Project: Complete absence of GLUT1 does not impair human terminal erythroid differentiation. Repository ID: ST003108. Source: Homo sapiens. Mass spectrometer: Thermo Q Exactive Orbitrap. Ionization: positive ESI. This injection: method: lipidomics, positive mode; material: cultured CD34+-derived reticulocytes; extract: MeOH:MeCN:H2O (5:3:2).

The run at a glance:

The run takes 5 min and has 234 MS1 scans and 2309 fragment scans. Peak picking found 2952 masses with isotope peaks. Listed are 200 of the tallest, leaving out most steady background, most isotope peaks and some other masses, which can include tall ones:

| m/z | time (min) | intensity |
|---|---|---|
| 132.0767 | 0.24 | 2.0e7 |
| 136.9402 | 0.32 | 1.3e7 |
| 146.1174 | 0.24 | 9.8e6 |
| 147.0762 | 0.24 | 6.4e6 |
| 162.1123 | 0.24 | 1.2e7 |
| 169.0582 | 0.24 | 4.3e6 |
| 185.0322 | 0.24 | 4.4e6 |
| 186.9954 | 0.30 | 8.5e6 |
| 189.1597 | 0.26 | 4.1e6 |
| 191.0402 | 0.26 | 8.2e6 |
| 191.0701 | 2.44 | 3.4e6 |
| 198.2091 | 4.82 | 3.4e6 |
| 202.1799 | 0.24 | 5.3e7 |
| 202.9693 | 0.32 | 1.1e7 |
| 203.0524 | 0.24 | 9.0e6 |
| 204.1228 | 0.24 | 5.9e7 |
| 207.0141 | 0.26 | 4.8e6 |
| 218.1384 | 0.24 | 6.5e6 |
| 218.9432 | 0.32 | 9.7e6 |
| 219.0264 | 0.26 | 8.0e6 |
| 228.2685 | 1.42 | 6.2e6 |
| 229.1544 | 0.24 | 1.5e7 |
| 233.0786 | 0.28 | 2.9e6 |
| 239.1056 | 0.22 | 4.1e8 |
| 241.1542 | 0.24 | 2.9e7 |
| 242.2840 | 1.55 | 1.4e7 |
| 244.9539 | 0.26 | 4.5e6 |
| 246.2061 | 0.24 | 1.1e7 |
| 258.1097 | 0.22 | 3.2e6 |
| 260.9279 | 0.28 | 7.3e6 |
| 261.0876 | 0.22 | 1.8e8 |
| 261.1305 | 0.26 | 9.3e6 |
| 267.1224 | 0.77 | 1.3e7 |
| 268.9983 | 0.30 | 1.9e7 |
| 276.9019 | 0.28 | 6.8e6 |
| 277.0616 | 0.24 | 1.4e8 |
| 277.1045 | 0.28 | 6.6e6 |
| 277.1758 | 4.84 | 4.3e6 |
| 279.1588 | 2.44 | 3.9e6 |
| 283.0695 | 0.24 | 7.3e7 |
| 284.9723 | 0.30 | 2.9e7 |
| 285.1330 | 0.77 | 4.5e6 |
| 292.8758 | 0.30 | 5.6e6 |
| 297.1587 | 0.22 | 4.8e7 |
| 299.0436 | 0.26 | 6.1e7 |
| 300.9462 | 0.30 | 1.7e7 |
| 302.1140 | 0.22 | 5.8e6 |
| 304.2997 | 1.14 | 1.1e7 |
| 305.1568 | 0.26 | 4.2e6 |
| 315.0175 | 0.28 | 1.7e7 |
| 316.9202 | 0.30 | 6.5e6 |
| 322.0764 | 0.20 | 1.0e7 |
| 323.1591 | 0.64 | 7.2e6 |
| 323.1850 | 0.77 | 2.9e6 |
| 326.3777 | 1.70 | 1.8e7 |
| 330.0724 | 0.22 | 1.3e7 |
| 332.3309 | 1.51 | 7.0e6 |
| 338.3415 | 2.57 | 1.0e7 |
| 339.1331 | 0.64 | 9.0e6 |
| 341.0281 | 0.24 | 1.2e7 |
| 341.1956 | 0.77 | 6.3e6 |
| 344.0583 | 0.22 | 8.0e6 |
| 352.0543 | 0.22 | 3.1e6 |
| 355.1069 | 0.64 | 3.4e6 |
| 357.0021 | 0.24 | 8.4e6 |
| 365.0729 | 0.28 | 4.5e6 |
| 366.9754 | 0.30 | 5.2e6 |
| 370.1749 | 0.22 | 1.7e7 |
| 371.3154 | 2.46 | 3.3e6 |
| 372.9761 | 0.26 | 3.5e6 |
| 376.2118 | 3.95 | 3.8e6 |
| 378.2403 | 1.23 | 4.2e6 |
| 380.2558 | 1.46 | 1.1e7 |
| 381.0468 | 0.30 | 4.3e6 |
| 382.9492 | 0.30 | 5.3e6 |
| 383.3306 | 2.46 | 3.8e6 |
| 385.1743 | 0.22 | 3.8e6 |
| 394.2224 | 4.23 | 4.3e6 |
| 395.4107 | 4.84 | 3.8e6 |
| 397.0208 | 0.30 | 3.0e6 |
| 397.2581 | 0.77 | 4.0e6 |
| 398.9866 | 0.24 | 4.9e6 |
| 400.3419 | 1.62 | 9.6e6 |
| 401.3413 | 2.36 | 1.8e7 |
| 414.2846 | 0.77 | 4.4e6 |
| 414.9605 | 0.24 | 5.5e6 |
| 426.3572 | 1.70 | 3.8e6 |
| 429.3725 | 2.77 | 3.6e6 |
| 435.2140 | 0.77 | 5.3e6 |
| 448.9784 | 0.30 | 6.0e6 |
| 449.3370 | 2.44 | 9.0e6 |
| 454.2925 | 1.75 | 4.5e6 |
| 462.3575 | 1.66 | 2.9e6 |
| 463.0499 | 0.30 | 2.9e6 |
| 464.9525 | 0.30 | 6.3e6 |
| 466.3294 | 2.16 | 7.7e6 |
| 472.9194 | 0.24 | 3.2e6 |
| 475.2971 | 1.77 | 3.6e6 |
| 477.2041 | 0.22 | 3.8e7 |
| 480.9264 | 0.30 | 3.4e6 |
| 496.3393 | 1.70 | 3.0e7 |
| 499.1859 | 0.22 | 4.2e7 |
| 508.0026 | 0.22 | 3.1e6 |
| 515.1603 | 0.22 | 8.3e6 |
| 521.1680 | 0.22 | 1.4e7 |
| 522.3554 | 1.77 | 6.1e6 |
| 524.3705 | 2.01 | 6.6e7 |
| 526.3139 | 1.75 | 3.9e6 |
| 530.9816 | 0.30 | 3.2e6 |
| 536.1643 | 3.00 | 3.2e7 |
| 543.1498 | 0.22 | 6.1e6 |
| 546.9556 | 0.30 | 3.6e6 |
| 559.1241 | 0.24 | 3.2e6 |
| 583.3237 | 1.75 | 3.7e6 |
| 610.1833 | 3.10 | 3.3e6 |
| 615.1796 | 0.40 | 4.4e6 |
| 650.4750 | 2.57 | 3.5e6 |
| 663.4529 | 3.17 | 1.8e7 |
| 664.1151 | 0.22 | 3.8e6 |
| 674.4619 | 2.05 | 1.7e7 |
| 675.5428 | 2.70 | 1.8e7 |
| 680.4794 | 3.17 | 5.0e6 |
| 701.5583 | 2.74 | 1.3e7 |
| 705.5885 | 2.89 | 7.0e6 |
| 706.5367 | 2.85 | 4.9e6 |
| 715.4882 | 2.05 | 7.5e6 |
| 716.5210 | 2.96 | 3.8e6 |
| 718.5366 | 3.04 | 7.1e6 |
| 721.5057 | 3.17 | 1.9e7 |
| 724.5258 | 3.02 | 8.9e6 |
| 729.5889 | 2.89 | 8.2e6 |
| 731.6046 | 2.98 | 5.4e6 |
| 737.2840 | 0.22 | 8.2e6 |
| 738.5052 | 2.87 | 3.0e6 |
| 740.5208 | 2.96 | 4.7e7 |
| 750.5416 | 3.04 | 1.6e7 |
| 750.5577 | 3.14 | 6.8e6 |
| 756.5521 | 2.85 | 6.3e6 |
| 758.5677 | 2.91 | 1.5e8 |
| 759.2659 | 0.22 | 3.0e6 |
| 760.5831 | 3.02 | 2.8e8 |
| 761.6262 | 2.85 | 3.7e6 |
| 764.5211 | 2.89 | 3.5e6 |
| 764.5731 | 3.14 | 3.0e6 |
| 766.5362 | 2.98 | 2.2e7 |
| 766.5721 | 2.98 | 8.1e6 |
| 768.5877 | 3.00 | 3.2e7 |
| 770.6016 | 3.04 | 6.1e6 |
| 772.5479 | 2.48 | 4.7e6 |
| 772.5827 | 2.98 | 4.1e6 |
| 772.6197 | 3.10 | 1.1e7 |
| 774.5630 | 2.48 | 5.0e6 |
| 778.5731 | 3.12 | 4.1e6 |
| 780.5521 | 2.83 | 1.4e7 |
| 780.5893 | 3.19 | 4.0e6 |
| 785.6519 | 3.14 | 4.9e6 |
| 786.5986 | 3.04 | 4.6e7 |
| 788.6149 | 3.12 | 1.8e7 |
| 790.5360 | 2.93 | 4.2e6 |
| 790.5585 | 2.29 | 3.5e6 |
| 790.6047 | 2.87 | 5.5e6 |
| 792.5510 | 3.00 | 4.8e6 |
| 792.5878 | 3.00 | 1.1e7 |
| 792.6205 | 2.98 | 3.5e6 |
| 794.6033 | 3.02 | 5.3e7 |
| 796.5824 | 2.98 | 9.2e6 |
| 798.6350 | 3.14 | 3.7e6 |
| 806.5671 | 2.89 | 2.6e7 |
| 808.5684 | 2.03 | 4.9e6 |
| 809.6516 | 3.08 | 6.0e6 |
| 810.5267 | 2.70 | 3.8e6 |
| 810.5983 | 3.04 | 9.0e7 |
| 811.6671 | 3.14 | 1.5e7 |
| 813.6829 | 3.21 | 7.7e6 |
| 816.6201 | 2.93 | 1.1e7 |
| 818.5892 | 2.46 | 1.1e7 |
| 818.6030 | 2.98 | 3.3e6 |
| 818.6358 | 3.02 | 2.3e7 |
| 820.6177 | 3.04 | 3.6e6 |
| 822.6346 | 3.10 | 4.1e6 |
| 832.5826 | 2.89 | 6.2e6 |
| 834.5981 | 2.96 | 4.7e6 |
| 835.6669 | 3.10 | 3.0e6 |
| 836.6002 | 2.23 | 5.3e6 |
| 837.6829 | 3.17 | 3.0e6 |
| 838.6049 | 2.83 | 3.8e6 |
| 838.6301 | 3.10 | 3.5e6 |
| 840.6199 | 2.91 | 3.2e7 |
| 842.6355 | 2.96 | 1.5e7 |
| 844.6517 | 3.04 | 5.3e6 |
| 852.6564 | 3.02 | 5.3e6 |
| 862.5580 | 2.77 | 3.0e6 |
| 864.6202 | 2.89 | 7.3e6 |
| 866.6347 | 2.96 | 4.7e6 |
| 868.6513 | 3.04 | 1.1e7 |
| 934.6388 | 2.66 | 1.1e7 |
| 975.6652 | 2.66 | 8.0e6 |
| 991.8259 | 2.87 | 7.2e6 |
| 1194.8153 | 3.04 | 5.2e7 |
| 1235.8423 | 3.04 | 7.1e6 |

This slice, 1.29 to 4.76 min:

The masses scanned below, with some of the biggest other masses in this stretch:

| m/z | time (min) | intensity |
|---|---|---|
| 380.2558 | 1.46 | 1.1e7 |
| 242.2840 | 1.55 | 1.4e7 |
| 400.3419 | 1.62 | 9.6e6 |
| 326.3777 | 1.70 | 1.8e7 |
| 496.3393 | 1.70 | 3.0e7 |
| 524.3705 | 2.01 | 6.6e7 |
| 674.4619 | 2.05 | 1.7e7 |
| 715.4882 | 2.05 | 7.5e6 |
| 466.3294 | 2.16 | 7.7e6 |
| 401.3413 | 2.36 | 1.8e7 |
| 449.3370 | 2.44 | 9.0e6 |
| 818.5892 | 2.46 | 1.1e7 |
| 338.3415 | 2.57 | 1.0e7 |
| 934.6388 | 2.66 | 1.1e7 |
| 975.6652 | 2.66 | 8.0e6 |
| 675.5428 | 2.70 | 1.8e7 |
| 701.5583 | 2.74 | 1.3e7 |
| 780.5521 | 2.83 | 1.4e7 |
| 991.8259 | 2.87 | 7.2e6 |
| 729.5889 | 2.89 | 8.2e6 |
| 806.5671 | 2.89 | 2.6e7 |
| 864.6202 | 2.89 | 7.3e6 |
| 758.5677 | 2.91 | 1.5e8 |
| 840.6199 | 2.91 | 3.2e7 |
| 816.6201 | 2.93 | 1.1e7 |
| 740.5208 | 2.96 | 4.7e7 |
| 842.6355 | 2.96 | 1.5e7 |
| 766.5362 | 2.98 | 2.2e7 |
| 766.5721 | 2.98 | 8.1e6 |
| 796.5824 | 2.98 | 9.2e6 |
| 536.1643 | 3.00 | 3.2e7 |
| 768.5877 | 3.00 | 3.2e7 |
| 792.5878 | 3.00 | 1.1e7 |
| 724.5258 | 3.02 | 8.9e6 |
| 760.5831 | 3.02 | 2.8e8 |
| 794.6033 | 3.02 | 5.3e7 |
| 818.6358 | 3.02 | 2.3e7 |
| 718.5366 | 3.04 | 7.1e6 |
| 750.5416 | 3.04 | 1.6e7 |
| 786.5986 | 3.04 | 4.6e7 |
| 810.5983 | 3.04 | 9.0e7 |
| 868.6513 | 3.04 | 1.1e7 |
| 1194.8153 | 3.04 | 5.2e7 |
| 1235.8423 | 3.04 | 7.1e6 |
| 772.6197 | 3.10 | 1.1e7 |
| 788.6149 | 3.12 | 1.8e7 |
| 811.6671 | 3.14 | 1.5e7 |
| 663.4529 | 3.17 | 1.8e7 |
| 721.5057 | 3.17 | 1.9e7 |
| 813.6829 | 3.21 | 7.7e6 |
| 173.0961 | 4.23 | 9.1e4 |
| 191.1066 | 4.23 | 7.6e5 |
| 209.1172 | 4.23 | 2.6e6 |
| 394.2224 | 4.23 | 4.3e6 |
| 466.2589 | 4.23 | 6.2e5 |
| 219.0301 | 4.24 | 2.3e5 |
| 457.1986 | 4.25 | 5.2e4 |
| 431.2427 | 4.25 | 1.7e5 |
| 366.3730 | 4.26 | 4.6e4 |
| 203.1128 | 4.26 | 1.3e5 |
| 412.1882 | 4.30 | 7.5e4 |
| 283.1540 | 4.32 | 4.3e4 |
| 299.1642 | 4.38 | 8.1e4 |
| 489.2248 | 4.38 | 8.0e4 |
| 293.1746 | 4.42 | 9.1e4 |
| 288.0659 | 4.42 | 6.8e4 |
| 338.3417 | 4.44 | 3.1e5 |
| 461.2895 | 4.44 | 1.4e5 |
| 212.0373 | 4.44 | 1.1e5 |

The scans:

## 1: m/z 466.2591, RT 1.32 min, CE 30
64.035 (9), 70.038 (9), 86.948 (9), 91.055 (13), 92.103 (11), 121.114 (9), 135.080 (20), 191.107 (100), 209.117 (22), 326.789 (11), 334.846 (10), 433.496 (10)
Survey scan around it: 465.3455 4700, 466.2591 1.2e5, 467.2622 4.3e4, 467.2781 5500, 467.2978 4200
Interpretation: Best ion formula, uncertain: C28H36NO5+. This scan alone may not settle the call. Confidence 0.86.

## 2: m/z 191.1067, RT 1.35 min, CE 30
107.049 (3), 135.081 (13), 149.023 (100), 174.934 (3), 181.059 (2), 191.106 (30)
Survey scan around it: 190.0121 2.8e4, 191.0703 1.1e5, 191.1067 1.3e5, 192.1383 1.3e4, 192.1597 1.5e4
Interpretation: Elutes with scan 1, whose fragments include this mass, so it may be a piece formed before the scan. From this scan alone: Ion formula C12H15O2+; adduct and structure open. This ion alone may not settle the call. Some main peaks are unassigned, so the spectrum may be mixed. The spectrum may be mixed.

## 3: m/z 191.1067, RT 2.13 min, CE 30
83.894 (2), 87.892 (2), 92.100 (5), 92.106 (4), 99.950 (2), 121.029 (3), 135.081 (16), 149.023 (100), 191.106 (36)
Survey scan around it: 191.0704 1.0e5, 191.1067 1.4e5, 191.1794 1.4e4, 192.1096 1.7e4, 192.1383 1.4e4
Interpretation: This mass peaks at the same time as that of scan 1, whose fragments include this mass, so it may be a piece formed before the scan. Going by this scan only: Ion formula C12H15O2+; adduct and structure open. This ion alone may not settle the call. Some main peaks are unassigned, so the spectrum may be mixed. The spectrum may be mixed.

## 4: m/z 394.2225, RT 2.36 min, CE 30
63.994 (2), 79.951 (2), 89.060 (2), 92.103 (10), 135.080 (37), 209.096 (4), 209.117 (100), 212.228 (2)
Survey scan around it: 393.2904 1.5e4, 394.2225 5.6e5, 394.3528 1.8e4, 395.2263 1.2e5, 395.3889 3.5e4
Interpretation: Peaks explained: 209.117 C12H17O3+, 135.080 C9H11O+. Best structure, with high confidence: Bisphenol A bis(2,3-dihydroxypropyl) ether, CC(C)(c1ccc(OCC(O)CO)cc1)c1ccc(OCC(O)CO)cc1 (C21H28O6, [M+NH4]+). Confidence 0.93. Class: Benzene and substituted derivatives.
Ranked candidates for C21H28O6 [M+NH4]+: Bisphenol A bis(2,3-dihydroxypropyl) ether, CC(C)(c1ccc(OCC(O)CO)cc1)c1ccc(OCC(O)CO)cc1, p=0.93; none of these, p=0.07

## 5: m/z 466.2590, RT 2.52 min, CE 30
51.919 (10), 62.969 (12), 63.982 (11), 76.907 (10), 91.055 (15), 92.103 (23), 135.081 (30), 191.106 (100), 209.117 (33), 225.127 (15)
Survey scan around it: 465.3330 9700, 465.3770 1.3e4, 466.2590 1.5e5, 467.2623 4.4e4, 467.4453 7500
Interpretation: Best ion formula, uncertain: C28H36NO5+. This ion alone may not settle the call.

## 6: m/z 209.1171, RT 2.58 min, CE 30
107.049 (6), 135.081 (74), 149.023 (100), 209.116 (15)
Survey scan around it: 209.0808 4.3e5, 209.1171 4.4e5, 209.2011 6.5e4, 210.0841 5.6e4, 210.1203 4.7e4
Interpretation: This mass peaks at the same time as that of scan 4, which has this ion among its fragments, so it may be a piece formed before the scan. Going by this scan only: Peaks explained: 135.081 C9H11O+, 107.049 C7H7O+. Ion formula C12H17O3+; adduct and structure open. Possibly formed in the source. The spectrum may be mixed.

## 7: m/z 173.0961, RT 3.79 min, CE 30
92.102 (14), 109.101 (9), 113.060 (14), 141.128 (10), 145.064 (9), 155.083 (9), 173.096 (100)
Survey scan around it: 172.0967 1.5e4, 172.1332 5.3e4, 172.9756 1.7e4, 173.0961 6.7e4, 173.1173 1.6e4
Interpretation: Neutral losses: C2H4 to 145.064. Best ion formula, uncertain: C12H13O+. Possibly formed in the source. The spectrum may be mixed.

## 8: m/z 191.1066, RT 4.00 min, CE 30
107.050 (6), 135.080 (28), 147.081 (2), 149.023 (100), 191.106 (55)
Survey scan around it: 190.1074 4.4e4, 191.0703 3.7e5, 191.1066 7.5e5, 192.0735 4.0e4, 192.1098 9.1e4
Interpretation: This mass peaks at the same time as that of scan 1, which has this ion among its fragments, so it may be a piece broken off in the ion source. Without that clue: Ion formula C12H15O2+; adduct and structure open. This ion alone may not settle the call. Some main peaks are unassigned, so the spectrum may be mixed.

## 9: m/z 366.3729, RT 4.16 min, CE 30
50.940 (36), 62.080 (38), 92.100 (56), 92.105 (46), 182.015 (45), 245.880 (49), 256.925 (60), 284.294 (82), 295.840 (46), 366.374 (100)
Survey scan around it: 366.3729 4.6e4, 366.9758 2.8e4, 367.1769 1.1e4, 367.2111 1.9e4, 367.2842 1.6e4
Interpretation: Best ion formula, uncertain: C24H48NO+. Some main peaks are unassigned, so the spectrum may be mixed.

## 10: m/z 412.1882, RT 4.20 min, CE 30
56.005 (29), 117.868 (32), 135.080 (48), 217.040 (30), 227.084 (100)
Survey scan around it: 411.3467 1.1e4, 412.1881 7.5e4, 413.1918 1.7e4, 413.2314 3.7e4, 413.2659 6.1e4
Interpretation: Peaks explained: 227.084 C12H16ClO2+, 135.080 C9H11O+. Likely CC(C)(c1ccc(OCC(O)CO)cc1)c1ccc(OCC(O)CCl)cc1 or a close isomer (C21H27ClO5, [M+NH4]+). Confidence 0.82.
Ranked candidates for C21H27ClO5 [M+NH4]+: CC(C)(c1ccc(OCC(O)CO)cc1)c1ccc(OCC(O)CCl)cc1, p=0.41; none of these, p=0.59

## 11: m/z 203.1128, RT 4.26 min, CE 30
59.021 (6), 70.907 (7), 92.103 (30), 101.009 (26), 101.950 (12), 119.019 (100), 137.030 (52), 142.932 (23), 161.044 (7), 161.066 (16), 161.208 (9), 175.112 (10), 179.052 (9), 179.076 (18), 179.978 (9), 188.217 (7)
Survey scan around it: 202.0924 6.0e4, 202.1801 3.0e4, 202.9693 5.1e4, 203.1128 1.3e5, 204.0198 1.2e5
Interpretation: Likely magnesium adduct ion: MgC8H19O4+. Confidence 0.80. The spectrum may be mixed.

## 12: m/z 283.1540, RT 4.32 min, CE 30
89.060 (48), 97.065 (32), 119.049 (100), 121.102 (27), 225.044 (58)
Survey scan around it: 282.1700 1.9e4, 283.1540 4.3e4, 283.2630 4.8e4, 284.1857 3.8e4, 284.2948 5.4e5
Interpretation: Fragments: 119.049 C8H7O+, 97.065 C6H9O+, 89.060 C4H9O2+. Best ion formula, uncertain: C15H23O5+. Confidence 0.77. The spectrum may be mixed.

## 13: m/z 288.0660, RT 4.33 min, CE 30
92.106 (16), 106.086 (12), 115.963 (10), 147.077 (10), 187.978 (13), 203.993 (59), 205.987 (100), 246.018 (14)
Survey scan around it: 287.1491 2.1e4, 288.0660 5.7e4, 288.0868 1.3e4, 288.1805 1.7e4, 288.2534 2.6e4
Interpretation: Fragments with one fitting formula: 147.077 C5H11N2O3+, 106.086 C4H12NO2+. Formula: undetermined. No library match. The spectrum may be mixed.

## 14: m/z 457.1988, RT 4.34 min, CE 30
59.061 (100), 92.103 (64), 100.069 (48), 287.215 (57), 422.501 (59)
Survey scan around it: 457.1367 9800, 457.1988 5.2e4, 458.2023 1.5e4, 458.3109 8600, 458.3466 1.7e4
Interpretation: Ion formula C24H34KO6+; adduct and structure open. This ion alone may not settle the call. Some main peaks are unassigned, so the spectrum may be mixed.

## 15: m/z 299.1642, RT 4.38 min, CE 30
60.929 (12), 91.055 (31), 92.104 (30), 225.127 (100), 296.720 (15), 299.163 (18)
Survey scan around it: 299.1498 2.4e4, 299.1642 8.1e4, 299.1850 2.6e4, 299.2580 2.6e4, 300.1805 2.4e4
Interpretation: Fragment formulas: 225.127 C16H17O+, 91.055 C7H7+. Best ion formula, uncertain: C19H23O3+. Possibly formed in the source. Confidence 0.73. The spectrum may be mixed.

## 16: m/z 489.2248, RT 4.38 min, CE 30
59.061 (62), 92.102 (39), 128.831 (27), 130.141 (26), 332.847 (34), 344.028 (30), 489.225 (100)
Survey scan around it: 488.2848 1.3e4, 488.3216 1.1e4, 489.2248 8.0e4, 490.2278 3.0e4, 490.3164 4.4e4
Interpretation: Ion formula C28H34NaO6+; adduct and structure open. This ion alone may not settle the call. Some main peaks are unassigned, so the spectrum may be mixed.

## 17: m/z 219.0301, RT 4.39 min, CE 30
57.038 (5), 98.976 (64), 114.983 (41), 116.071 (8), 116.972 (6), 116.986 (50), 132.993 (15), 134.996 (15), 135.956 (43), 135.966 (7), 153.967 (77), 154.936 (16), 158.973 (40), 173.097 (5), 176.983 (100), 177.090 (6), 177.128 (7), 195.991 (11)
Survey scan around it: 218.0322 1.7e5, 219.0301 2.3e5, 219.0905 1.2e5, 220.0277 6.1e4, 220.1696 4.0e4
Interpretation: Likely inorganic or metal-containing ion. Confidence 0.80. The spectrum may be mixed.

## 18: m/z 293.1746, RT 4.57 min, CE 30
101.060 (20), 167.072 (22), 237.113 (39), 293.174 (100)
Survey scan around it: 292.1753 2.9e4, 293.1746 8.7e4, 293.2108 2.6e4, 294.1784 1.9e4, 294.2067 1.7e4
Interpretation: Neutral losses: C4H8 to 237.113. Fragment formulas: 237.113 C13H17O4+, 167.072 C9H11O3+, 101.060 C5H9O2+. Best ion formula, uncertain: C17H25O4+. Confidence 0.88.
Ranked candidates for C17H24O4 [M+H]+: CCCC(=O)c1c(OC)cc(OC)c2c1OC(C)(C)CC2, p=0.12; CCC(C)C(=O)c1c(OC)cc2c(c1O)CCC(C)(C)O2, p=0.05; CC(C)CCC(=O)c1c(O)cc(O)c2c1OC(C)(C)CC2, p=0.03; none of these, p=0.80

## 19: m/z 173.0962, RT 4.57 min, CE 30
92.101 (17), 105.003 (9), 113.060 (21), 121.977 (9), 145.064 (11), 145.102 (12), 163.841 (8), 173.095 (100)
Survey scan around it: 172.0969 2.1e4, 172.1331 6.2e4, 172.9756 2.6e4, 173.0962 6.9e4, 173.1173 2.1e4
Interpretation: Neutral losses: CO to 145.102, C2H4 to 145.064. Best ion formula, uncertain: C12H13O+. This scan alone may not settle the call. The spectrum may be mixed.

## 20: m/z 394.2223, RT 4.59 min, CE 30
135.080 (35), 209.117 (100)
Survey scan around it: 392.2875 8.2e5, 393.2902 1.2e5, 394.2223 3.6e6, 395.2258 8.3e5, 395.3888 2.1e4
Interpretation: Assigned ions: 209.117 C12H17O3+, 135.080 C9H11O+. [M+NH4]+ of C21H28O6, probably Bisphenol A bis(2,3-dihydroxypropyl) ether, CC(C)(c1ccc(OCC(O)CO)cc1)c1ccc(OCC(O)CO)cc1. Confidence 0.80.
Ranked candidates for C21H28O6 [M+NH4]+: Bisphenol A bis(2,3-dihydroxypropyl) ether, CC(C)(c1ccc(OCC(O)CO)cc1)c1ccc(OCC(O)CO)cc1, p=0.80; none of these, p=0.20

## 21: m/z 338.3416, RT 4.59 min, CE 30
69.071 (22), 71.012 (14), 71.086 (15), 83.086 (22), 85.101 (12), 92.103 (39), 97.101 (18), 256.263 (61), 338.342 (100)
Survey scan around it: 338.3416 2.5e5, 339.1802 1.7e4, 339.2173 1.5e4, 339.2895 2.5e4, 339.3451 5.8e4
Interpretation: Fragment formulas: 97.101 C7H13+, 85.101 C6H13+, 83.086 C6H11+, 71.086 C5H11+, 69.071 C5H9+. Ion formula C22H44NO+; adduct and structure open.

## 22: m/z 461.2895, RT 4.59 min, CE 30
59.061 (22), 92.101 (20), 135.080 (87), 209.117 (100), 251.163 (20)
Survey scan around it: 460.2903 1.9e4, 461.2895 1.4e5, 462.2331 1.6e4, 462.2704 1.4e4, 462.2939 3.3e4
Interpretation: Ion formula C27H41O6+; adduct and structure open.

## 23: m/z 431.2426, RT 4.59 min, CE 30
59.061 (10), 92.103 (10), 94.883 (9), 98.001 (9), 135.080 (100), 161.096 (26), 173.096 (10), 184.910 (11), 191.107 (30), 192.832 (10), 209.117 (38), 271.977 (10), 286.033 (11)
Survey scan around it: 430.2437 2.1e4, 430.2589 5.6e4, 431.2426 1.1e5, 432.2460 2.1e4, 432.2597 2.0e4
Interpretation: Fragment formulas: 209.117 C12H17O3+, 135.080 C9H11O+. Ion C25H35O6+, likely [M+H]+ of C25H34O6; structure open. Confidence 0.74.

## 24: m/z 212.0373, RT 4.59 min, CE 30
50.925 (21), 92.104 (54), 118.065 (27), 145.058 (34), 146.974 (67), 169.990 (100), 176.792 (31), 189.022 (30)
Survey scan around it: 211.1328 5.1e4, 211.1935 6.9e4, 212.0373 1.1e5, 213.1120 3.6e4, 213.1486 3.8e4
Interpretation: Likely iron adduct ion: FeC8H14NO2+. This scan alone may not settle the call. Confidence 0.70.

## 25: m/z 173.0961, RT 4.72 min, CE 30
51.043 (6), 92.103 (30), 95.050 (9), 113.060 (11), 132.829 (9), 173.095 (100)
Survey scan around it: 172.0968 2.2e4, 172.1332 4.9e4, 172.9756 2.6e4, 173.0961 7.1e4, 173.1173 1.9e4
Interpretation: Best ion formula, uncertain: C12H13O+. This scan alone may not settle the call. The spectrum may be mixed.

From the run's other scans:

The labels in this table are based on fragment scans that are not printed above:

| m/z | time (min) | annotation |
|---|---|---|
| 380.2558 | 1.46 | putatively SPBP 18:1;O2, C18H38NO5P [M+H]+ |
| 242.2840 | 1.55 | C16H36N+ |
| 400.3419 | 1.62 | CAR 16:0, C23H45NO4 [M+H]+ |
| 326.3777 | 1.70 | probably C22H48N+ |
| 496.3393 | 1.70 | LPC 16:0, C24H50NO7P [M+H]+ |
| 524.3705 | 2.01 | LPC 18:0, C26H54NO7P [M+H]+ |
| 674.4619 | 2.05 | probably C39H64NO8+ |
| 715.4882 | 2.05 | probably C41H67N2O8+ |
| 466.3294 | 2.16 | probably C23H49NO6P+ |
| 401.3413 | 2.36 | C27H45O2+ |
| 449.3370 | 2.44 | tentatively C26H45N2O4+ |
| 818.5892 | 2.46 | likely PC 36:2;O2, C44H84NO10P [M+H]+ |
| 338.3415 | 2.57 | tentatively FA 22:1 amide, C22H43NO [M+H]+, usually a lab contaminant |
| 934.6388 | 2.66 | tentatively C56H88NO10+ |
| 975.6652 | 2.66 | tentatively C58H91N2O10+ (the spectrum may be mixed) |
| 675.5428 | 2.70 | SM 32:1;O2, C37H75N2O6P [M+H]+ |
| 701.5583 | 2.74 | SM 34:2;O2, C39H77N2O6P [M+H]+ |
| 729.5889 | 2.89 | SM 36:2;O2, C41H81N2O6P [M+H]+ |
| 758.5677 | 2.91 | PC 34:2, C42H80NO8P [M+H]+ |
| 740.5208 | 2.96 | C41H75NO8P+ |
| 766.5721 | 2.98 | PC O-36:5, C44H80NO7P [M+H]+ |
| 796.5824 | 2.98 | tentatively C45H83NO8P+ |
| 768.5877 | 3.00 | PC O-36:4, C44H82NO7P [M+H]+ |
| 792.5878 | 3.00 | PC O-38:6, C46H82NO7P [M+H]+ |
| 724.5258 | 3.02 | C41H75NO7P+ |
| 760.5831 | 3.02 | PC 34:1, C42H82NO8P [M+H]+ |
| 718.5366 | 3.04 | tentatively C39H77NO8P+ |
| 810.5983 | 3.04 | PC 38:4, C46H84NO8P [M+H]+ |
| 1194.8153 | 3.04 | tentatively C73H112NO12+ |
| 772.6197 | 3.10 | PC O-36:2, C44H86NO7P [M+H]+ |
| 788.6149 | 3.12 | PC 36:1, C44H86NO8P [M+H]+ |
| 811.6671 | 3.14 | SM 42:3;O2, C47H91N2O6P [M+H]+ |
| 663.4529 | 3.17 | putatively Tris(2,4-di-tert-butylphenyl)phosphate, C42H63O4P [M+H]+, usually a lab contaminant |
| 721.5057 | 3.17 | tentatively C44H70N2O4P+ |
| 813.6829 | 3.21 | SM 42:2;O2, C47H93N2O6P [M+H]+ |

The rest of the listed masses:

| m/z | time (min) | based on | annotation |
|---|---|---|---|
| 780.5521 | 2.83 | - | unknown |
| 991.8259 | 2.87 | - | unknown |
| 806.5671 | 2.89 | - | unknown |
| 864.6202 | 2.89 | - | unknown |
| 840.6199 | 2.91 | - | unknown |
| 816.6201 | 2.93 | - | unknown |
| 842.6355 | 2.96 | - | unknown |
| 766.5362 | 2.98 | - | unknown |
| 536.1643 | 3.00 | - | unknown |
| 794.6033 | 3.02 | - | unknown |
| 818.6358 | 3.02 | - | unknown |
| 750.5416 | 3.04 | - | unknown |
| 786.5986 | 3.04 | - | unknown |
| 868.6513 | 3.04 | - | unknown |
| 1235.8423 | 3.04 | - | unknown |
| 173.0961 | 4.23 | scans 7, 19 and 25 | tentatively C12H13O+ (the spectrum may be mixed) |
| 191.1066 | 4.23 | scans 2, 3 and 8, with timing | C12H15O2+, probably an in-source fragment of the molecule that gives 466.2589 (tentatively C28H36NO5+) |
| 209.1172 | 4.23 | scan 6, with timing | C12H17O3+, probably an in-source fragment of the molecule that gives 394.2224 (Bisphenol A bis(2,3-dihydroxypropyl) ether), usually a lab contaminant |
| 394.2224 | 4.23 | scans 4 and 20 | Bisphenol A bis(2,3-dihydroxypropyl) ether, C21H28O6 [M+NH4]+, usually a lab contaminant |
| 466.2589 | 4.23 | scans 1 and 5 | tentatively C28H36NO5+ |
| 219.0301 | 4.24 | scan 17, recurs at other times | probably an inorganic or metal-containing ion (perhaps background, or a peak's tail) |
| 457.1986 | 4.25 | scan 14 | probably C24H34KO6+ (the spectrum may be mixed) |
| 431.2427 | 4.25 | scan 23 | probably C25H34O6 [M+H]+ |
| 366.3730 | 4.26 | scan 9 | tentatively C24H48NO+ (the spectrum may be mixed) |
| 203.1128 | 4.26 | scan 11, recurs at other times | probably a magnesium adduct ion (perhaps background, or a peak's tail) |
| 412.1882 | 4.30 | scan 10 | likely CC(C)(c1ccc(OCC(O)CO)cc1)c1ccc(OCC(O)CCl)cc1 or an isomer, C21H27ClO5 [M+NH4]+ |
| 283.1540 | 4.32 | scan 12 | tentatively C15H23O5+ (the spectrum may be mixed) |
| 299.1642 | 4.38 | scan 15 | tentatively C19H23O3+ (the spectrum may be mixed) |
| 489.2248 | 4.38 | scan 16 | probably C28H34NaO6+ (the spectrum may be mixed) |
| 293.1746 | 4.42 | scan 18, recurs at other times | tentatively C17H25O4+ (perhaps background, or a peak's tail) |
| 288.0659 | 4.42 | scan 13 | unknown |
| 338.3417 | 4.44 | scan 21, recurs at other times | probably C22H44NO+ (perhaps background, or a peak's tail) |
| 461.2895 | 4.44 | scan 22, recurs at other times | probably C27H41O6+ (perhaps background, or a peak's tail) |
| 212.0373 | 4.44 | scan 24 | probably an iron adduct ion |

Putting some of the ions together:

- At 4.23 min, 2 masses probably come from one molecule, Bisphenol A bis(2,3-dihydroxypropyl) ether (C21H28O6), usually a lab contaminant: 394.2224 [M+NH4]+ and 209.1172 fragment.